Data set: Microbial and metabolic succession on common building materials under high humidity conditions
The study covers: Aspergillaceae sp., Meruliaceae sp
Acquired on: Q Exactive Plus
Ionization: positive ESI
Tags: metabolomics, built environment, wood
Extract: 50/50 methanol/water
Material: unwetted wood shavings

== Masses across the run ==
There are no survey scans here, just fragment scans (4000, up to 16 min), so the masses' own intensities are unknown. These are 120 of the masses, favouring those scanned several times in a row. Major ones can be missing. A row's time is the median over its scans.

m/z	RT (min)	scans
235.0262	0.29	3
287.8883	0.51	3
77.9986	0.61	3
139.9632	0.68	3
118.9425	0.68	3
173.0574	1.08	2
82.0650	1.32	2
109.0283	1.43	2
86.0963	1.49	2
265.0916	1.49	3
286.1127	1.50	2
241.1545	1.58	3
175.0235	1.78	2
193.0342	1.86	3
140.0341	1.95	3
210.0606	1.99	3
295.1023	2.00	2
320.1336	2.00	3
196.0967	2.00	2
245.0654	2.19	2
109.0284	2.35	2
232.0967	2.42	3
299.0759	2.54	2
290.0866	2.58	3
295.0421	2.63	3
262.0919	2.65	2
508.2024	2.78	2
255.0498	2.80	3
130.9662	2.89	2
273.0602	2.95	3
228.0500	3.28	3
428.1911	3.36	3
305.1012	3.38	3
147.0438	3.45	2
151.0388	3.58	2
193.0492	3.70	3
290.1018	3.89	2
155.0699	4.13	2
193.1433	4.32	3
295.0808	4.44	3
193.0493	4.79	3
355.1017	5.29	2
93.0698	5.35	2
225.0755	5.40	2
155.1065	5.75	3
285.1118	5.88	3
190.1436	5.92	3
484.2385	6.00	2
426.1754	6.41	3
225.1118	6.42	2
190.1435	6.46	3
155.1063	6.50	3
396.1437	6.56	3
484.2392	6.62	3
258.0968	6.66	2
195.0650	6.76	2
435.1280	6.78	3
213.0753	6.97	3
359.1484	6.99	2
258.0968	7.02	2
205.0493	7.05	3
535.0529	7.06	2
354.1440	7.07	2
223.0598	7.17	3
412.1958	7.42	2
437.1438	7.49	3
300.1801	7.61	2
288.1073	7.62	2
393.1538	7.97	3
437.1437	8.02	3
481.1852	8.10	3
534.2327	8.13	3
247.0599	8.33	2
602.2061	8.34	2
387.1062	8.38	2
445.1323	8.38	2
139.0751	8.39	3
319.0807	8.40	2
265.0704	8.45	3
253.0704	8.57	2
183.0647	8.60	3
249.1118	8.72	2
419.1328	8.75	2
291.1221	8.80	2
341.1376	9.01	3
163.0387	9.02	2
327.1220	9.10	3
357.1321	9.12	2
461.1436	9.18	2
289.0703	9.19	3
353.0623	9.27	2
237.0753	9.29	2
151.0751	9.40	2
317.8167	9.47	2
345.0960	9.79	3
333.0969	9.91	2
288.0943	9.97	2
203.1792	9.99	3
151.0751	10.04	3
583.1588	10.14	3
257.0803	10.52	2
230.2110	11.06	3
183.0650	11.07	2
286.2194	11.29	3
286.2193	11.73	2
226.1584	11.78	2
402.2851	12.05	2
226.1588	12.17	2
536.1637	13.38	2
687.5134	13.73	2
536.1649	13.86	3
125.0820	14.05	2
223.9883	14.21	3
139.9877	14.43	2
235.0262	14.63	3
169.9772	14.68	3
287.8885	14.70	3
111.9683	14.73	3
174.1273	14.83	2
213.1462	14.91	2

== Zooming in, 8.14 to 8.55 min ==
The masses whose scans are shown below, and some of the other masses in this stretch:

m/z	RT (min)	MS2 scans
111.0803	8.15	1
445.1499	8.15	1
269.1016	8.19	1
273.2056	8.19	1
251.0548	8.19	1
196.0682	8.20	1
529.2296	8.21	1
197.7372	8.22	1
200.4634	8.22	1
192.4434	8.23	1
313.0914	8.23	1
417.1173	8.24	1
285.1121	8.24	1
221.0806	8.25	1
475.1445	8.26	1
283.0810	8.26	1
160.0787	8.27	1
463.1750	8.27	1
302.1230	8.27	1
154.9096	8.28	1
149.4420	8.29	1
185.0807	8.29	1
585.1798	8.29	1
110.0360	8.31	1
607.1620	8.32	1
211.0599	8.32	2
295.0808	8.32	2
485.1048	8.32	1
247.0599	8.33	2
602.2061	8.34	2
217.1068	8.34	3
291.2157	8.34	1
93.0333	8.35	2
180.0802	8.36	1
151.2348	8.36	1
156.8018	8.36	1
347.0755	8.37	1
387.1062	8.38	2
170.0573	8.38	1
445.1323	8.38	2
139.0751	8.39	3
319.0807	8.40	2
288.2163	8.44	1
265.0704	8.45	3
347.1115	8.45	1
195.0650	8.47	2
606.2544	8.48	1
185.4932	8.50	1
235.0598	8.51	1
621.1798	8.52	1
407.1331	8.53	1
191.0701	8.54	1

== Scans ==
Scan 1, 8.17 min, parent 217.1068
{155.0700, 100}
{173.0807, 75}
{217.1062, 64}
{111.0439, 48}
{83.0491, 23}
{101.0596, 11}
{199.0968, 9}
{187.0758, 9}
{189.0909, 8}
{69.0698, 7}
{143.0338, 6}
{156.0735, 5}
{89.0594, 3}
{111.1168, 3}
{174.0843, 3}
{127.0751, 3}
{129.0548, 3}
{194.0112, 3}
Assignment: Tentatively Lactone G (AA-DEG), O=C1CCCCC(=O)OCCOCCO1 (C10H16O5, [M+H]+). Estimated probability 0.61.
Ranked candidates for C10H16O5 [M+H]+:
- Lactone G (AA-DEG), O=C1CCCCC(=O)OCCOCCO1, p=61%
- none of these, p=39%
Peaks:
- 69.0698 C5H9+
- 83.0491 C5H7O+
- 101.0596 C5H9O2+
- 111.0439 C6H7O2+
- 143.0338 C6H7O4+ loss of C4H10O
- 155.0700 C8H11O3+ loss of C2H6O2
- 173.0807 C8H13O4+ loss of C2H4O
- 199.0968 C10H15O4+ loss of H2O
- 217.1062 C10H17O5+ precursor

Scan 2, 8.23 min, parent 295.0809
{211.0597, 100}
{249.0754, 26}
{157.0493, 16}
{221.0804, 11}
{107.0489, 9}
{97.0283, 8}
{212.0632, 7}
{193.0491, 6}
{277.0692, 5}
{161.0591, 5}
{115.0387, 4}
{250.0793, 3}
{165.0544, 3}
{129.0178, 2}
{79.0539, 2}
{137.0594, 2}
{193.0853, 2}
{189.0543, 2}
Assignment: Composition C14H15O7+; not identified further. Estimated probability 0.97.
Peaks:
- 97.0283 C5H5O2+
- 107.0489 C7H7O+
- 115.0387 C5H7O3+
- 157.0493 C7H9O4+
- 161.0591 C10H9O2+
- 193.0491 C10H9O4+
- 211.0597 C10H11O5+ loss of C4H4O2
- 221.0804 C12H13O4+ loss of C2H2O3
- 249.0754 C13H13O5+ loss of CH2O2
- 277.0692 C14H13O6+ loss of H2O

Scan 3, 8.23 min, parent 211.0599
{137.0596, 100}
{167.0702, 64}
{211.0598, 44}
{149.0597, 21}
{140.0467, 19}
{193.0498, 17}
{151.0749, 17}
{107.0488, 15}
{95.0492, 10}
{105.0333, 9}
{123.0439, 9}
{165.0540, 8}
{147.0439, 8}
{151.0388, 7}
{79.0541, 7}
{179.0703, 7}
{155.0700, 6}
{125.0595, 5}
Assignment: Composition C10H11O5+; not identified further. Estimated probability 1.00.
Peaks:
- 79.0541 C6H7+
- 95.0492 C6H7O+
- 105.0333 C7H5O+
- 107.0488 C7H7O+
- 123.0439 C7H7O2+ loss of C3H4O3
- 125.0595 C7H9O2+ loss of C3H2O3
- 137.0596 C8H9O2+ loss of C2H2O3
- 140.0467 C7H8O3+•
- 147.0439 C9H7O2+ loss of CH2O2 + H2O
- 149.0597 C9H9O2+ loss of CH2O3
- 151.0388 C8H7O3+ loss of C2H4O2
- 155.0700 C8H11O3+ loss of C2O2
- 165.0540 C9H9O3+ loss of CH2O2
- 167.0702 C9H11O3+ loss of CO2
- 193.0498 C10H9O4+ loss of H2O
- 211.0598 C10H11O5+ precursor

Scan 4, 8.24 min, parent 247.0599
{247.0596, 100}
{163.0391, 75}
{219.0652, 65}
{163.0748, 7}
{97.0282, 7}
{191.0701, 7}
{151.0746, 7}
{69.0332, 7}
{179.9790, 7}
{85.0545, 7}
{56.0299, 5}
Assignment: Composition C13H11O5+; not identified further. Estimated probability 0.99.
Peaks:
- 69.0332 C4H5O+
- 97.0282 C5H5O2+
- 163.0391 C9H7O3+ loss of C4H4O2
- 163.0748 C10H11O2+ loss of C3O3
- 191.0701 C11H11O3+ loss of C2O2
- 219.0652 C12H11O4+ loss of CO
- 247.0596 C13H11O5+ precursor

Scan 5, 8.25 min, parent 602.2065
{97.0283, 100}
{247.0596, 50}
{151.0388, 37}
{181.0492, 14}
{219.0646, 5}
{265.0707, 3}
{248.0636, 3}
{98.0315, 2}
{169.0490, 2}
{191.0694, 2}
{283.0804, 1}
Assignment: [M+NH4]+ of C26H32O15; a weak lead is COc1cc(OC2OC(CO)C(O)C(O)C2OC2OCC(O)(COC(=O)c3ccc(O)c(OC)c3)C2O)ccc1O or something close to it. Estimated probability 0.52. Class: Tannins.
Ranked candidates for C26H32O15 [M+NH4]+:
- COc1cc(OC2OC(CO)C(O)C(O)C2OC2OCC(O)(COC(=O)c3ccc(O)c(OC)c3)C2O)ccc1O, p=21%
- COc1cc(C(=O)OCC2(O)COC(OC3C(Oc4ccc(O)cc4OC)OC(CO)C(O)C3O)C2O)ccc1O, p=14%
- COc1cc(OC2OC(COC3OCC(O)(COC(=O)c4ccc(O)c(OC)c4)C3O)C(O)C(O)C2O)ccc1O, p=4%
- none of these, p=61%
Peaks:
- 97.0283 C5H5O2+
- 151.0388 C8H7O3+
- 181.0492 C9H9O4+
- 219.0646 C12H11O4+
- 247.0596 C13H11O5+

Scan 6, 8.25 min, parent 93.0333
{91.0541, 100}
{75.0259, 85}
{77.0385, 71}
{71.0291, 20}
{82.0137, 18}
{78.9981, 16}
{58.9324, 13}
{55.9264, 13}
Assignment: Composition C6H5O+; not identified further. This ion alone may not settle the call.

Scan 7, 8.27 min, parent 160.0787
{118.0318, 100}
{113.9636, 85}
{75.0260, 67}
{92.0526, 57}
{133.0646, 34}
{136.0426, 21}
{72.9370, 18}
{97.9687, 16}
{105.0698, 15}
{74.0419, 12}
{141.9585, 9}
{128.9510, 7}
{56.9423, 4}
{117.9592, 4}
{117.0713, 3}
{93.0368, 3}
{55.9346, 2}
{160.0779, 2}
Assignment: Mass differences fit C3H6 to 118.0318. No formula scored well. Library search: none.

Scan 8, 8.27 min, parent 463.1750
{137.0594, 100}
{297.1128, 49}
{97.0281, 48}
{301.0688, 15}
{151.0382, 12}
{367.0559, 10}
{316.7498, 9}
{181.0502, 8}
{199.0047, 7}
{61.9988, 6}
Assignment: Tentative composition C27H27O7+. This ion alone may not settle the call. Estimated probability 0.84.
Peaks:
- 97.0281 C5H5O2+
- 137.0594 C8H9O2+
- 151.0382 C8H7O3+
- 181.0502 C9H9O4+
- 297.1128 C18H17O4+
- 301.0688 C16H13O6+

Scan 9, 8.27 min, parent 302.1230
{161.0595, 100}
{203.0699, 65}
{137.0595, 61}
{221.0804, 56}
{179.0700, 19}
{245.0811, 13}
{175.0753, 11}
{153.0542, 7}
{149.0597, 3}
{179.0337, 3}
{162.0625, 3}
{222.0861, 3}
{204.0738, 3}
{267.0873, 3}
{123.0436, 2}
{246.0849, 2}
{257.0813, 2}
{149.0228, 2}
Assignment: Ion C13H20NO7+, likely [M+NH4]+ of C13H16O7; structure open. Estimated probability 0.96.
Peaks:
- 137.0595 C8H9O2+
- 153.0542 C8H9O3+
- 161.0595 C10H9O2+
- 175.0753 C11H11O2+
- 179.0700 C10H11O3+
- 203.0699 C12H11O3+
- 221.0804 C12H13O4+

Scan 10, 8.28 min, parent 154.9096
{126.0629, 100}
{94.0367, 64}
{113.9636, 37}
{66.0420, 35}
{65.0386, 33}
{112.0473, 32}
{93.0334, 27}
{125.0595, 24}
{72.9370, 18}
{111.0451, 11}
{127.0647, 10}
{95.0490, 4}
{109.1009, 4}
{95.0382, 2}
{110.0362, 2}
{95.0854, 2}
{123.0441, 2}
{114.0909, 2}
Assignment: No formula scored well. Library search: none.

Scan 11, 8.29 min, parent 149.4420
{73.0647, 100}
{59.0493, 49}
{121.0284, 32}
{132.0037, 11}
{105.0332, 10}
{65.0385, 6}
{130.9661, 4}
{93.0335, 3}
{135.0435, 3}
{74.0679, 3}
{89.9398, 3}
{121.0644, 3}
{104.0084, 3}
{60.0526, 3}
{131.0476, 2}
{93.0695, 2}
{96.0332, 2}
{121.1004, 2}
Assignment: No formula scored well. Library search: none.

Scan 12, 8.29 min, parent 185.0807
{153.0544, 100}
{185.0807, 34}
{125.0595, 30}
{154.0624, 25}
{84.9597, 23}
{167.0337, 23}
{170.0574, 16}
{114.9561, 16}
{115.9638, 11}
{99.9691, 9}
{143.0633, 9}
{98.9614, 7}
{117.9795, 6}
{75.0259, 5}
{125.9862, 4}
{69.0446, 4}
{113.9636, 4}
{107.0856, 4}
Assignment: Ion C9H13O4+, likely [M+H]+ of C9H12O4; structure open. Estimated probability 0.97.
Peaks:
- 125.0595 C7H9O2+ loss of C2H4O2
- 153.0544 C8H9O3+ loss of CH4O
- 154.0624 C8H10O3+•
- 170.0574 C8H10O4+•
- 185.0807 C9H13O4+ precursor

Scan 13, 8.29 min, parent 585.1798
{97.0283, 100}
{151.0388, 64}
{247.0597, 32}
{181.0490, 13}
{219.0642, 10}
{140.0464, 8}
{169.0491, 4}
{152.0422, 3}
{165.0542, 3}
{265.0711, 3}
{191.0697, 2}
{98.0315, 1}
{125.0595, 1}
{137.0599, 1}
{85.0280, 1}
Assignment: Comes out with scan 5, and together they fit one molecule, C26H32O15, as [M+NH4]+ there and [M+H]+ here. So this ion is probably C26H33O15+.
Peaks:
- 97.0283 C5H5O2+
- 151.0388 C8H7O3+
- 169.0491 C8H9O4+
- 181.0490 C9H9O4+
- 219.0642 C12H11O4+
- 247.0597 C13H11O5+

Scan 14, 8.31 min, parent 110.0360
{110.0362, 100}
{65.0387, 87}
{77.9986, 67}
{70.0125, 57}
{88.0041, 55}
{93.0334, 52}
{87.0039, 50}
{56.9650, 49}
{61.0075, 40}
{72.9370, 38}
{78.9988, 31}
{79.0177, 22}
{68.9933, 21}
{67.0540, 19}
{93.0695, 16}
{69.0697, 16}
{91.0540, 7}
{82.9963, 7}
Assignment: Low-mass fragments fit 93.0334 C6H5O+, 79.0177 C5H3O+, 65.0387 C5H5+. No formula scored well. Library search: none.

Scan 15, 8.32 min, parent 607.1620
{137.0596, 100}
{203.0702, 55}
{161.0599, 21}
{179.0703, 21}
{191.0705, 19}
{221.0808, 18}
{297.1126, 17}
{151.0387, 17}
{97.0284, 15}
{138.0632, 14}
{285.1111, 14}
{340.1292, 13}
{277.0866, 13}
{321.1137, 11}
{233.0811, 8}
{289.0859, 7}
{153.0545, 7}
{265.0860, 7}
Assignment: Comes out with scan 5, and together they fit one molecule, C26H32O15, as [M+NH4]+ there and [M+Na]+ here. [M+Na]+ of C26H32O15; a weak lead is COc1cc(OC2OC(CO)C(O)C(O)C2OC2OCC(O)(COC(=O)c3ccc(O)c(OC)c3)C2O)ccc1O or something close to it. Estimated probability 0.51. Class: Tannins. This ion alone may not settle the call.
Peaks:
- 97.0284 C5H5O2+
- 137.0596 C8H9O2+
- 151.0387 C8H7O3+
- 153.0545 C8H9O3+
- 161.0599 C10H9O2+
- 179.0703 C10H11O3+
- 191.0705 C11H11O3+
- 203.0702 C12H11O3+
- 221.0808 C12H13O4+
- 233.0811 C13H13O4+
- 265.0860 C17H13O3+
- 277.0866 C18H13O3+
- 285.1111 C17H17O4+
- 289.0859 C19H13O3+
- 297.1126 C18H17O4+
- 321.1137 C11H22NaO9+

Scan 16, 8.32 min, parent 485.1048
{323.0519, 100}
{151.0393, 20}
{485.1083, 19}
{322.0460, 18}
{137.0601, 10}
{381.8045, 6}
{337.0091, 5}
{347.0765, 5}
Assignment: [M+Na]+ of C22H22O11; a weak lead is Tectoridin, COc1c(OC2OC(CO)C(O)C(O)C2O)cc2occ(-c3ccc(O)cc3)c(=O)c2c1O or something close to it. Estimated probability 0.52.
Peaks:
- 137.0601 C8H9O2+
- 151.0393 C8H7O3+
- 323.0519 C16H12NaO6+
- 347.0765 C17H15O8+
- 485.1083 C22H22NaO11+ precursor

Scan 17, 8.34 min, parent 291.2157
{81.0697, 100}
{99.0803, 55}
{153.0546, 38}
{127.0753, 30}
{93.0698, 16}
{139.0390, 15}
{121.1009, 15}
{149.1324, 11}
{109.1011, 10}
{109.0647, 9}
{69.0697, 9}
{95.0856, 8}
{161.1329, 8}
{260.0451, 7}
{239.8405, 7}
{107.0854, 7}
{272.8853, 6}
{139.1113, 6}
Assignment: Ion C15H31O5+, likely [M+H]+ of C15H30O5; structure open. Estimated probability 0.87.
Peaks:
- 69.0697 C5H9+
- 81.0697 C6H9+
- 93.0698 C7H9+
- 95.0856 C7H11+
- 99.0803 C6H11O+
- 107.0854 C8H11+
- 109.0647 C7H9O+
- 109.1011 C8H13+
- 121.1009 C9H13+
- 127.0753 C7H11O2+
- 139.1113 C9H15O+
- 149.1324 C11H17+
- 161.1329 C12H17+

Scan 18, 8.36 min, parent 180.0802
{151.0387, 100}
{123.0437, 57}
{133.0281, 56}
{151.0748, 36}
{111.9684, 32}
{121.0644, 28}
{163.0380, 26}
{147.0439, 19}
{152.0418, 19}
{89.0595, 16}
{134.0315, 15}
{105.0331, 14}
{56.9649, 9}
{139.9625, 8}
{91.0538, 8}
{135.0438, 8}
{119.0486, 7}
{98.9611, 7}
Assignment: Low-mass fragments fit 89.0595 C4H9O2+. No formula scored well. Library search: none.

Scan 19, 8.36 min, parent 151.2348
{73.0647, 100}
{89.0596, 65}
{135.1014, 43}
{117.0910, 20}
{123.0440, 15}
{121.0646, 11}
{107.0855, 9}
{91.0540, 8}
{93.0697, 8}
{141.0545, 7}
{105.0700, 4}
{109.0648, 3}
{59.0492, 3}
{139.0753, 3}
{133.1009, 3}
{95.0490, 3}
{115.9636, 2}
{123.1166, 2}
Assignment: No formula scored well. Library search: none.

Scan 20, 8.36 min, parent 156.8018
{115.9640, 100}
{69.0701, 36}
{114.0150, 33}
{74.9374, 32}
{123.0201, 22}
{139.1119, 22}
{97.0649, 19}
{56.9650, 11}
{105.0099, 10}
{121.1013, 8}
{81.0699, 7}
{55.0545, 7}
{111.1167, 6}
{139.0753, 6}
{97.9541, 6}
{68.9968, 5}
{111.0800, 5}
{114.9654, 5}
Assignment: No formula scored well. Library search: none.

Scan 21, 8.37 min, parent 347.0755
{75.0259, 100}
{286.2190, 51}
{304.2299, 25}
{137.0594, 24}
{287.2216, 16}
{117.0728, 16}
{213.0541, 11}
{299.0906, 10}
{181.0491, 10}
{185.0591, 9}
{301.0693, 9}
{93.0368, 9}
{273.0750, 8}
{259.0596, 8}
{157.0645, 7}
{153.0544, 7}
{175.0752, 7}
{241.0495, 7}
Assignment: Tentative composition C17H15O8+. Much of the strong signal is not assigned to this ion.

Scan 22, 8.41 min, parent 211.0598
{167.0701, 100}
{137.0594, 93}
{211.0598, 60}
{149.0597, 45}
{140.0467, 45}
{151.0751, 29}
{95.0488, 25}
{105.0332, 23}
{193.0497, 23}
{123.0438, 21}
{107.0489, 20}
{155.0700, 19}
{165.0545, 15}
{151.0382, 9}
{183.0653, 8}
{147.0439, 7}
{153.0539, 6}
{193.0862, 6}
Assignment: Composition C10H11O5+; not identified further. Estimated probability 1.00.
Peaks:
- 95.0488 C6H7O+
- 105.0332 C7H5O+
- 107.0489 C7H7O+
- 123.0438 C7H7O2+ loss of C3H4O3
- 137.0594 C8H9O2+ loss of C2H2O3
- 140.0467 C7H8O3+•
- 147.0439 C9H7O2+ loss of CH2O2 + H2O
- 149.0597 C9H9O2+ loss of CH2O3
- 151.0382 C8H7O3+ loss of C2H4O2
- 153.0539 C8H9O3+ loss of C2H2O2
- 155.0700 C8H11O3+ loss of C2O2
- 165.0545 C9H9O3+ loss of CH2O2
- 167.0701 C9H11O3+ loss of CO2
- 183.0653 C9H11O4+ loss of CO
- 193.0497 C10H9O4+ loss of H2O
- 211.0598 C10H11O5+ precursor

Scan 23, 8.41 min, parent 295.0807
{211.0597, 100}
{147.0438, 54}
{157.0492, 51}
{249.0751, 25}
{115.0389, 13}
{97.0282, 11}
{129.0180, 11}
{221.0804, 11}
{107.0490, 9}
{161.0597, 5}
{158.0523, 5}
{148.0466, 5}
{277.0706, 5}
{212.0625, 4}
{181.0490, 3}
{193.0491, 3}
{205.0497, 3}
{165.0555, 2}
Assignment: Composition C14H15O7+; not identified further. Estimated probability 0.97.
Peaks:
- 97.0282 C5H5O2+
- 107.0490 C7H7O+
- 115.0389 C5H7O3+
- 129.0180 C5H5O4+
- 147.0438 C9H7O2+
- 157.0492 C7H9O4+
- 161.0597 C10H9O2+
- 211.0597 C10H11O5+ loss of C4H4O2
- 221.0804 C12H13O4+ loss of C2H2O3
- 249.0751 C13H13O5+ loss of CH2O2
- 277.0706 C14H13O6+ loss of H2O

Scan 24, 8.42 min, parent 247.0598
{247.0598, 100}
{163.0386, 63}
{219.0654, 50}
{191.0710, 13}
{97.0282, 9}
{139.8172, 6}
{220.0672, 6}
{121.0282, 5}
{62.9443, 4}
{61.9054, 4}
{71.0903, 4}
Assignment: Composition C13H11O5+; not identified further. Estimated probability 0.99.
Peaks:
- 97.0282 C5H5O2+
- 121.0282 C7H5O2+
- 163.0386 C9H7O3+ loss of C4H4O2
- 219.0654 C12H11O4+ loss of CO
- 247.0598 C13H11O5+ precursor

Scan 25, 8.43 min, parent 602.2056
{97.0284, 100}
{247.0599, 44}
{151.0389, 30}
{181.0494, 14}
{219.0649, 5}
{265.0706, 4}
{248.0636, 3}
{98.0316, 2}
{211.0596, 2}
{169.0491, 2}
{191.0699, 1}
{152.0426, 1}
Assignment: [M+NH4]+ of C26H32O15; a weak lead is COc1cc(OC2OC(CO)C(O)C(O)C2OC2OCC(O)(COC(=O)c3ccc(O)c(OC)c3)C2O)ccc1O or something close to it. Estimated probability 0.52. Class: Tannins.
Ranked candidates for C26H32O15 [M+NH4]+:
- COc1cc(OC2OC(CO)C(O)C(O)C2OC2OCC(O)(COC(=O)c3ccc(O)c(OC)c3)C2O)ccc1O, p=21%
- COc1cc(C(=O)OCC2(O)COC(OC3C(Oc4ccc(O)cc4OC)OC(CO)C(O)C3O)C2O)ccc1O, p=14%
- COc1cc(OC2OC(COC3OCC(O)(COC(=O)c4ccc(O)c(OC)c4)C3O)C(O)C(O)C2O)ccc1O, p=4%
- none of these, p=61%
Peaks:
- 97.0284 C5H5O2+
- 151.0389 C8H7O3+
- 181.0494 C9H9O4+
- 219.0649 C12H11O4+
- 247.0599 C13H11O5+

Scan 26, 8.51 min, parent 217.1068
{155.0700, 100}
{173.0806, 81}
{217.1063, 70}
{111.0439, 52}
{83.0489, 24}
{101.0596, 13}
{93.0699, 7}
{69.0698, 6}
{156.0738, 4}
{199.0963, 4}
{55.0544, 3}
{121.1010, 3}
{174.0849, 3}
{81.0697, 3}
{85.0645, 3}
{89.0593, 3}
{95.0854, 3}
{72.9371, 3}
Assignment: Composition C10H17O5+; not identified further. Estimated probability 0.93.
Peaks:
- 69.0698 C5H9+
- 83.0489 C5H7O+
- 93.0699 C7H9+
- 101.0596 C5H9O2+
- 111.0439 C6H7O2+
- 155.0700 C8H11O3+ loss of C2H6O2
- 173.0806 C8H13O4+ loss of C2H4O
- 217.1063 C10H17O5+ precursor

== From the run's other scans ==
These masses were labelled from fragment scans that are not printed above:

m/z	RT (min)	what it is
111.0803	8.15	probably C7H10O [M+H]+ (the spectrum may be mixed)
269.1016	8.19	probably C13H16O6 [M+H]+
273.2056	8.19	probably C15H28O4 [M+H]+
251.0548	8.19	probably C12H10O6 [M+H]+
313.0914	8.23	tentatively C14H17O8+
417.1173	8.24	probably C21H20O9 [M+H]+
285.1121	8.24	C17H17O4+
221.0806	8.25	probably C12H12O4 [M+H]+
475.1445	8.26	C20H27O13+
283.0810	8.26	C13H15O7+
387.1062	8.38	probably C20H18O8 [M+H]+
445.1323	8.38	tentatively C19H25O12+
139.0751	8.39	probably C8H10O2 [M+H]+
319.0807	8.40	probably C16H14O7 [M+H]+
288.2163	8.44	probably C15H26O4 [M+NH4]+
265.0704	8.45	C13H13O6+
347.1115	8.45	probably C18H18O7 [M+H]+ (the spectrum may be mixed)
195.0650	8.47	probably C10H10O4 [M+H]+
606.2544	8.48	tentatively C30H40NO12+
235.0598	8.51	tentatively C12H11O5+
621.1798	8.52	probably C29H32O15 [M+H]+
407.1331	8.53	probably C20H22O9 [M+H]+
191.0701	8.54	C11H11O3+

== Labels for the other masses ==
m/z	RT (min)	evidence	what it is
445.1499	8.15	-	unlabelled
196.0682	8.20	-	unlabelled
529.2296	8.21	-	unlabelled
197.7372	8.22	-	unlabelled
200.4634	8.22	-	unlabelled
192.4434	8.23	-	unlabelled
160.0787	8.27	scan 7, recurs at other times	unlabelled (perhaps background, or a peak's tail)
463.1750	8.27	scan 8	tentatively C27H27O7+
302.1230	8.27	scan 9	probably C13H16O7 [M+NH4]+
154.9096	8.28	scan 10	unlabelled
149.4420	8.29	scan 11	unlabelled
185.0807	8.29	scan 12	probably C9H12O4 [M+H]+
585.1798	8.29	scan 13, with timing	probably [M+H]+ of the molecule that gives 602.2061 (C26H32O15)
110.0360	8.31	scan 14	unlabelled
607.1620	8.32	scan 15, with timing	probably [M+Na]+ of the molecule that gives 602.2061 (C26H32O15)
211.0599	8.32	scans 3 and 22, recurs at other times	C10H11O5+ (perhaps background, or a peak's tail)
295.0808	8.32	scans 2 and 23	C14H15O7+
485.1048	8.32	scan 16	tentatively Tectoridin or an isomer, C22H22O11 [M+Na]+
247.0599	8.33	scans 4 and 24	C13H11O5+
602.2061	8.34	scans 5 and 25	tentatively COc1cc(OC2OC(CO)C(O)C(O)C2OC2OCC(O)(COC(=O)c3ccc(O)c(OC)c3)C2O)ccc1O or an isomer, C26H32O15 [M+NH4]+
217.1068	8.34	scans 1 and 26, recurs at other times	tentatively Lactone G (AA-DEG), C10H16O5 [M+H]+, usually a lab contaminant (perhaps background, or a peak's tail)
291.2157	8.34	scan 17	probably C15H30O5 [M+H]+
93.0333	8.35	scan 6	probably C6H5O+
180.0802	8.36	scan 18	unlabelled
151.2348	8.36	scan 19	unlabelled
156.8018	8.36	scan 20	unlabelled
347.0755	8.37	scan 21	tentatively C17H15O8+ (the spectrum may be mixed)
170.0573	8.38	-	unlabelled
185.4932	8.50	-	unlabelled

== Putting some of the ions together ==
- At 8.34 min, 3 masses probably come from one molecule, tentatively COc1cc(OC2OC(CO)C(O)C(O)C2OC2OCC(O)(COC(=O)c3ccc(O)c(OC)c3)C2O)ccc1O or an isomer (C26H32O15): 602.2061 [M+NH4]+, 585.1798 [M+H]+ and 607.1620 [M+Na]+.